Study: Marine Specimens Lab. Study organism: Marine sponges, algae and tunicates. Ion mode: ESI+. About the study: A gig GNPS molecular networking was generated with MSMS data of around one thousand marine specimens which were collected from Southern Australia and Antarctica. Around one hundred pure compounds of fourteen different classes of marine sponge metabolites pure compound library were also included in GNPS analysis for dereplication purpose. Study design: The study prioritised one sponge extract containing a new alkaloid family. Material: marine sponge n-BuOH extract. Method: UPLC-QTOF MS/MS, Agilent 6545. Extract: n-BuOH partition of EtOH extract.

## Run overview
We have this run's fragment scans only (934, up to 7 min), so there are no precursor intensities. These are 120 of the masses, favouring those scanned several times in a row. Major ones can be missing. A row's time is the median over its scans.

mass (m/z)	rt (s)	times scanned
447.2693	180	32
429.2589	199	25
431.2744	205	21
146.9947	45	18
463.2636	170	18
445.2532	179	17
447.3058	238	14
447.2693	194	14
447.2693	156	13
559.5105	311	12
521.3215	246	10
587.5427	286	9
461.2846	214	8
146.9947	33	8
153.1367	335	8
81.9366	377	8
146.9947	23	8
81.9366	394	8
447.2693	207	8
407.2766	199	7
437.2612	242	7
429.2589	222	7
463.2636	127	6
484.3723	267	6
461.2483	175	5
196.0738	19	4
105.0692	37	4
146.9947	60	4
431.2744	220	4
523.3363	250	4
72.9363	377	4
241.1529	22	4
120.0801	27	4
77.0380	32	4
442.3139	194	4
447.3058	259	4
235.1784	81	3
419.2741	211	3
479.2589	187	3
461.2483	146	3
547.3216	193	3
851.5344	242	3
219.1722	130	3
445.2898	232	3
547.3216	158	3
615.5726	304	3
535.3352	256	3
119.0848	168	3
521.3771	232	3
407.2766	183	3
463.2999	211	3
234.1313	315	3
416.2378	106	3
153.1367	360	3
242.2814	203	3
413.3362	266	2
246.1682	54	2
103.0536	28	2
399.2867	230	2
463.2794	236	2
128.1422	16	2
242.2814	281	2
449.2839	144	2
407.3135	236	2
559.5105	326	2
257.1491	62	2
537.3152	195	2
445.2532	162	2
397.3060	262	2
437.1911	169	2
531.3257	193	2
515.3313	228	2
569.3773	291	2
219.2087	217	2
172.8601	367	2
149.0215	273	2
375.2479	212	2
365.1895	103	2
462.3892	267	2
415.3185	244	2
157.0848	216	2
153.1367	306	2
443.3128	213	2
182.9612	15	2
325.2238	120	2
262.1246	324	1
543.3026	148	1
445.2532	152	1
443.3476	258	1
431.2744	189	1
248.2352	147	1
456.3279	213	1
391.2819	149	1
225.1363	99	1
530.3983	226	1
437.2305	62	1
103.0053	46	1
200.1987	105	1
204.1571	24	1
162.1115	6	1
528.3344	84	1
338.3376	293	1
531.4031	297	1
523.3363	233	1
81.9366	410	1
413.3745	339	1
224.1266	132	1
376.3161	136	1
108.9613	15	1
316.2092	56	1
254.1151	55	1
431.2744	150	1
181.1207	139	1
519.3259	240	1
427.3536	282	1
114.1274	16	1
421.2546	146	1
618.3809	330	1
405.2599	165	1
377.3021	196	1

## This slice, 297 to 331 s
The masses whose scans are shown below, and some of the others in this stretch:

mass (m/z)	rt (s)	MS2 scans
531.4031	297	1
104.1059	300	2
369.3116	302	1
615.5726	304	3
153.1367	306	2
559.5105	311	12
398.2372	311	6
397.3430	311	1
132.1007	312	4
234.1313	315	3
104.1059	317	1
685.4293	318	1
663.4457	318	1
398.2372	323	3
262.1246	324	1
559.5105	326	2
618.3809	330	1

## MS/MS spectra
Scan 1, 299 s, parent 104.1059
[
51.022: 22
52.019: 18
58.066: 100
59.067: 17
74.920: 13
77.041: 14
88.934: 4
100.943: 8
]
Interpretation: The ion is C5H14NO+. (p = 1.00) Class: Organonitrogen compounds.

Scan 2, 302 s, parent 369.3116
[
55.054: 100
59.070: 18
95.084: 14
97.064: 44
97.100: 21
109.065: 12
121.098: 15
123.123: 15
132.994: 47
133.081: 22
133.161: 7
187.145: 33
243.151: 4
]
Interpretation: By mass alone: 97.100 C7H13+, 55.054 C4H7+.

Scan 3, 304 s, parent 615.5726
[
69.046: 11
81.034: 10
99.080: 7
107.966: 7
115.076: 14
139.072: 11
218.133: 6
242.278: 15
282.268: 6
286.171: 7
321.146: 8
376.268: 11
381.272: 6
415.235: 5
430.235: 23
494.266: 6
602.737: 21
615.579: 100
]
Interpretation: By mass alone: 69.046 C3H5N2+.

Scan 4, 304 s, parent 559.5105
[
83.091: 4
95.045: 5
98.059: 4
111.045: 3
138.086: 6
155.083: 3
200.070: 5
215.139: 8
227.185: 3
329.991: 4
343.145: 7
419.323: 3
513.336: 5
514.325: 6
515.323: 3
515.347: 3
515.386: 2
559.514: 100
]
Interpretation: Tentative composition C34H68N2NaO2+. Another ion of the same compound would help confirm this.

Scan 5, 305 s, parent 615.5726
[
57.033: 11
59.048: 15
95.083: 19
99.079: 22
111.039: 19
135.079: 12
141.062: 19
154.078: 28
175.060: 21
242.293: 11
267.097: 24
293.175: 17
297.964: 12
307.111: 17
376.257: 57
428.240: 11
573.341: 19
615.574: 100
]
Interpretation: By mass alone: 59.048 C3H7O+, 57.033 C3H5O+.

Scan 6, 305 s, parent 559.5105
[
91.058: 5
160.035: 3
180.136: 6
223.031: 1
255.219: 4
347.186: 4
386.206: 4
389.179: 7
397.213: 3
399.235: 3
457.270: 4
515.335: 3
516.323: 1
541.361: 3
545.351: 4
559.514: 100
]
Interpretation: Tentative composition C34H68N2NaO2+. Another ion of the same compound would help confirm this.

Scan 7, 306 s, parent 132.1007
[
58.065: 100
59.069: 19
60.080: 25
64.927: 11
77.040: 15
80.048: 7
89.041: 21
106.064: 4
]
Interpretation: The ion is C6H14NO2+. A better scan would help confirm this. (p = 0.97).
Possible structures (probability): Alanine betaine, CC(C(=O)[O-])[N+](C)(C)C as [M+H]+ 30%; (2-methoxy-2-oxoethyl)-trimethylazanium, COC(=O)C[N+](C)(C)C as [M]+ 6%; Beta-alanine betaine, C[N+](C)(C)CCC(=O)[O-] as [M+H]+ 4%; (3-hydroxy-2-oxopropyl)-trimethylazanium, C[N+](C)(C)CC(=O)CO as [M]+ 3%; none of these 57%

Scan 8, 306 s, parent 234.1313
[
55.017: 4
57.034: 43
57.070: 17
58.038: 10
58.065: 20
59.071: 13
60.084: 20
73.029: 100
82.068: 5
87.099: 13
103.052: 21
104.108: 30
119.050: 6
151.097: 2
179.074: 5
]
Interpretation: The ion is C10H20NO5+. (p = 1.00).
Possible structures (probability): C[N+](C)(C)CCOC(=O)C(O)CCC(=O)O as [M]+ (in silico) 9%; Hydroxypropionylcarnitine, C[N+](C)(C)CC(CC(=O)[O-])OC(=O)CCO as [M+H]+ 6%; none of these 85%

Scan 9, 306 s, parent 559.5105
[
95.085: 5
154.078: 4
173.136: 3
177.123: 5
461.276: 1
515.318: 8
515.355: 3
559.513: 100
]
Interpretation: Tentative composition C34H68N2NaO2+. Another ion of the same compound would help confirm this.

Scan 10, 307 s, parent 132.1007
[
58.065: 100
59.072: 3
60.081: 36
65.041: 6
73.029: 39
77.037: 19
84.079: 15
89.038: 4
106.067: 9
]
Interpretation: [M+H]+ of C6H13NO2; probably Beta-alanine betaine, C[N+](C)(C)CCC(=O)[O-] or a near isomer. (p = 0.74)

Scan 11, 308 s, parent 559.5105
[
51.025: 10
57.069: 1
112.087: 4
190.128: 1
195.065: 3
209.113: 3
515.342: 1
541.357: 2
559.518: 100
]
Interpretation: The ion is C34H68N2NaO2+. Another ion of the same compound would help confirm this.

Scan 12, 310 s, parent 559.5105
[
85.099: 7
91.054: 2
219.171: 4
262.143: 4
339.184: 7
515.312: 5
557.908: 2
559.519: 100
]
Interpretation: Tentative composition C34H68N2NaO2+. Another ion of the same compound would help confirm this.

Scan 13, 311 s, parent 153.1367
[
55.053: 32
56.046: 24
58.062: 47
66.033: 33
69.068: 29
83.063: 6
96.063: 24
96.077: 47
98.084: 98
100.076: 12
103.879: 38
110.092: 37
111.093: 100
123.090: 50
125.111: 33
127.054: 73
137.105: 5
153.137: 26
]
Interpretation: Tentative composition C9H17N2+. A better scan would help confirm this. Much of the strong signal is not assigned to this ion.

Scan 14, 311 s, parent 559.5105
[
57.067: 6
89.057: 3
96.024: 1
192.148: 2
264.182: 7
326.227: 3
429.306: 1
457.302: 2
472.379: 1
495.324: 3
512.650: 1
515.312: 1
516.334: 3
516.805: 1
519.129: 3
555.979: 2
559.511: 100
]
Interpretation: Tentative composition C34H68N2NaO2+. Another ion of the same compound would help confirm this.

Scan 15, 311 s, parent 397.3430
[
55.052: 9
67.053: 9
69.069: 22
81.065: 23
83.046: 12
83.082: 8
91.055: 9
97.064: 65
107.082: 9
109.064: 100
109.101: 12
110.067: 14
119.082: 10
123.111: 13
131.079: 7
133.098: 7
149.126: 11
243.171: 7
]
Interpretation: Tentative composition C28H45O+. A better scan would help confirm this. (p = 0.60).
Possible structures for C28H44O [M+H]+ (probability): CC(C)C(C)C=CC(C)C1CCC2C3CCC4=CC(=O)CCC4(C)C3CCC12C 17%; CCC(C=CCC1CCC2C3CCC4=CC(=O)CCC4(C)C3CCC12C)C(C)C 4%; CC(C)CC=CC(C)C1CCC2(C)C3CCC4=CC(=O)CCC4(C)C3CCC12C 3%; none of these 76%

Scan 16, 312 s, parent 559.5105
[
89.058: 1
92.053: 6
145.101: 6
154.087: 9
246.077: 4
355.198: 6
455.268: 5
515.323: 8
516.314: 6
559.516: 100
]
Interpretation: Tentative composition C34H68N2NaO2+. Another ion of the same compound would help confirm this.

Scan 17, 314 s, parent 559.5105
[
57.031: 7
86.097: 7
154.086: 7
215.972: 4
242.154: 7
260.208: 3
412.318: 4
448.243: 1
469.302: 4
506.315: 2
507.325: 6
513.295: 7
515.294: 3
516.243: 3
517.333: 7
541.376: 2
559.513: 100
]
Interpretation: The ion is C34H68N2NaO2+. Another ion of the same compound would help confirm this.

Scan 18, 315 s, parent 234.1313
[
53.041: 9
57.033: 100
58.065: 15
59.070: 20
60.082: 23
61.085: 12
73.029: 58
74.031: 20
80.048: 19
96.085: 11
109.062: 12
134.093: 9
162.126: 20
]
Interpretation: The ion is C10H20NO5+. (p = 1.00).
Possible structures (probability): C[N+](C)(C)CCOC(=O)C(O)CCC(=O)O as [M]+ (in silico) 9%; Hydroxypropionylcarnitine, C[N+](C)(C)CC(CC(=O)[O-])OC(=O)CCO as [M+H]+ 6%; none of these 85%

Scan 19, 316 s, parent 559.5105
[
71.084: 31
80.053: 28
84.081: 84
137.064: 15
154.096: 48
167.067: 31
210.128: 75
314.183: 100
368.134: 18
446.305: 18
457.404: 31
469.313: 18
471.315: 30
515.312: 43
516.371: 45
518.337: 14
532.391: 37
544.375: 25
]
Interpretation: Tentative composition C34H68N2NaO2+. Another ion of the same compound would help confirm this.

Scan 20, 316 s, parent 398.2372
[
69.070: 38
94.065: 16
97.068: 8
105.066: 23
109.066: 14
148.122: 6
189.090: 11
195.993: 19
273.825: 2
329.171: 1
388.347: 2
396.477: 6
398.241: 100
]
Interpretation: By mass alone: 94.065 C6H8N+, 69.070 C5H9+.

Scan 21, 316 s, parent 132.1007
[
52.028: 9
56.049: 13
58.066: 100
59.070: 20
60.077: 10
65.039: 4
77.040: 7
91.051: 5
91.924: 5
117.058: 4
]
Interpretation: The ion is C6H14NO2+. A better scan would help confirm this. (p = 0.98).
Possible structures (probability): Alanine betaine, CC(C(=O)[O-])[N+](C)(C)C as [M+H]+ 30%; (2-methoxy-2-oxoethyl)-trimethylazanium, COC(=O)C[N+](C)(C)C as [M]+ 6%; Beta-alanine betaine, C[N+](C)(C)CCC(=O)[O-] as [M+H]+ 4%; (3-hydroxy-2-oxopropyl)-trimethylazanium, C[N+](C)(C)CC(=O)CO as [M]+ 3%; none of these 57%

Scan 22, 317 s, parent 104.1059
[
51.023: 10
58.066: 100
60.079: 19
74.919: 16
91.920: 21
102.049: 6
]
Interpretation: Tentative composition C5H14NO+. May be an in-source fragment. (p = 0.82)

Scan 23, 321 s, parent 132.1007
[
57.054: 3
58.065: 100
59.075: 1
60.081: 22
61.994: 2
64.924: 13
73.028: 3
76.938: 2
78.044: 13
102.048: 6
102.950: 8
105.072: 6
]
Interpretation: The ion is C6H14NO2+. (p = 1.00).
Possible structures (probability): Beta-alanine betaine, C[N+](C)(C)CCC(=O)[O-] as [M]+ 26%; Alanine betaine, CC(C(=O)[O-])[N+](C)(C)C as [M+H]+ 6%; (3-hydroxy-2-oxopropyl)-trimethylazanium, C[N+](C)(C)CC(=O)CO as [M]+ 6%; (2-methoxy-2-oxoethyl)-trimethylazanium, COC(=O)C[N+](C)(C)C as [M]+ 4%; none of these 58%

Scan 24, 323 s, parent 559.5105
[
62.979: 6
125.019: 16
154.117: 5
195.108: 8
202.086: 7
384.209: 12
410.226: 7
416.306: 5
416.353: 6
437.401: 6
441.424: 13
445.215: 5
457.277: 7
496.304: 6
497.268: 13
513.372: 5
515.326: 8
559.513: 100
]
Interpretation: Tentative composition C34H68N2NaO2+. Another ion of the same compound would help confirm this.

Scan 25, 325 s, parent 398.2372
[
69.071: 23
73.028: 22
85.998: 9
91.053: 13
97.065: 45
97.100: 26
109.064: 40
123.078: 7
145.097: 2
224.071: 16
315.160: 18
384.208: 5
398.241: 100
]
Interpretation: By mass alone: 97.100 C7H13+, 73.028 C3H5O2+, 69.071 C5H9+.

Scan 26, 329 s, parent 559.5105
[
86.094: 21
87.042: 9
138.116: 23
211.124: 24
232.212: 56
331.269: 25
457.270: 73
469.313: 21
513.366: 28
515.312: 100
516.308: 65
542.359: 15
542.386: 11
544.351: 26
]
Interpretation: Tentative composition C34H68N2NaO2+. Another ion of the same compound would help confirm this.

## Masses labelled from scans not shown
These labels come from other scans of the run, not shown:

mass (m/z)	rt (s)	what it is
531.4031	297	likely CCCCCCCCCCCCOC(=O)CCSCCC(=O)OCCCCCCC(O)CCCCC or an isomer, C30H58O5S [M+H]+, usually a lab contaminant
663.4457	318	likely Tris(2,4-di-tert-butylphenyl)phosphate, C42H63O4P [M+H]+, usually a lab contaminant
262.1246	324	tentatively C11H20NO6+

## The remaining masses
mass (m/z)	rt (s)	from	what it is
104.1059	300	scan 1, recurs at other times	C5H14NO+ (perhaps background, or a peak's tail)
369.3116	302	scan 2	unknown
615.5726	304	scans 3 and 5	unknown
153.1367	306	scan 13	tentatively C9H17N2+ (the spectrum may be mixed)
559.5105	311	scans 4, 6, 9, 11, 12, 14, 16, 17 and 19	tentatively C34H68N2NaO2+
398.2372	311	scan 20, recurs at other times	unknown (perhaps background, or a peak's tail)
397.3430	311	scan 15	tentatively C28H45O+
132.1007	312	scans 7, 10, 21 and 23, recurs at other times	likely Beta-alanine betaine or an isomer, C6H13NO2 [M+H]+ (perhaps background, or a peak's tail)
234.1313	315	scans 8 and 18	C10H20NO5+
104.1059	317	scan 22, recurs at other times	tentatively C5H14NO+ (perhaps background, or a peak's tail)
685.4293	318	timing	probably [M+Na]+ of the molecule that gives 663.4457 (likely Tris(2,4-di-tert-butylphenyl)phosphate), usually a lab contaminant
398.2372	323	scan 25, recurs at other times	unknown (perhaps background, or a peak's tail)
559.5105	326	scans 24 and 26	tentatively C34H68N2NaO2+
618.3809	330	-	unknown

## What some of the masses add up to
- At 318 s, 2 masses probably come from one molecule, likely Tris(2,4-di-tert-butylphenyl)phosphate (C42H63O4P), usually a lab contaminant: 663.4457 [M+H]+ and 685.4293 [M+Na]+.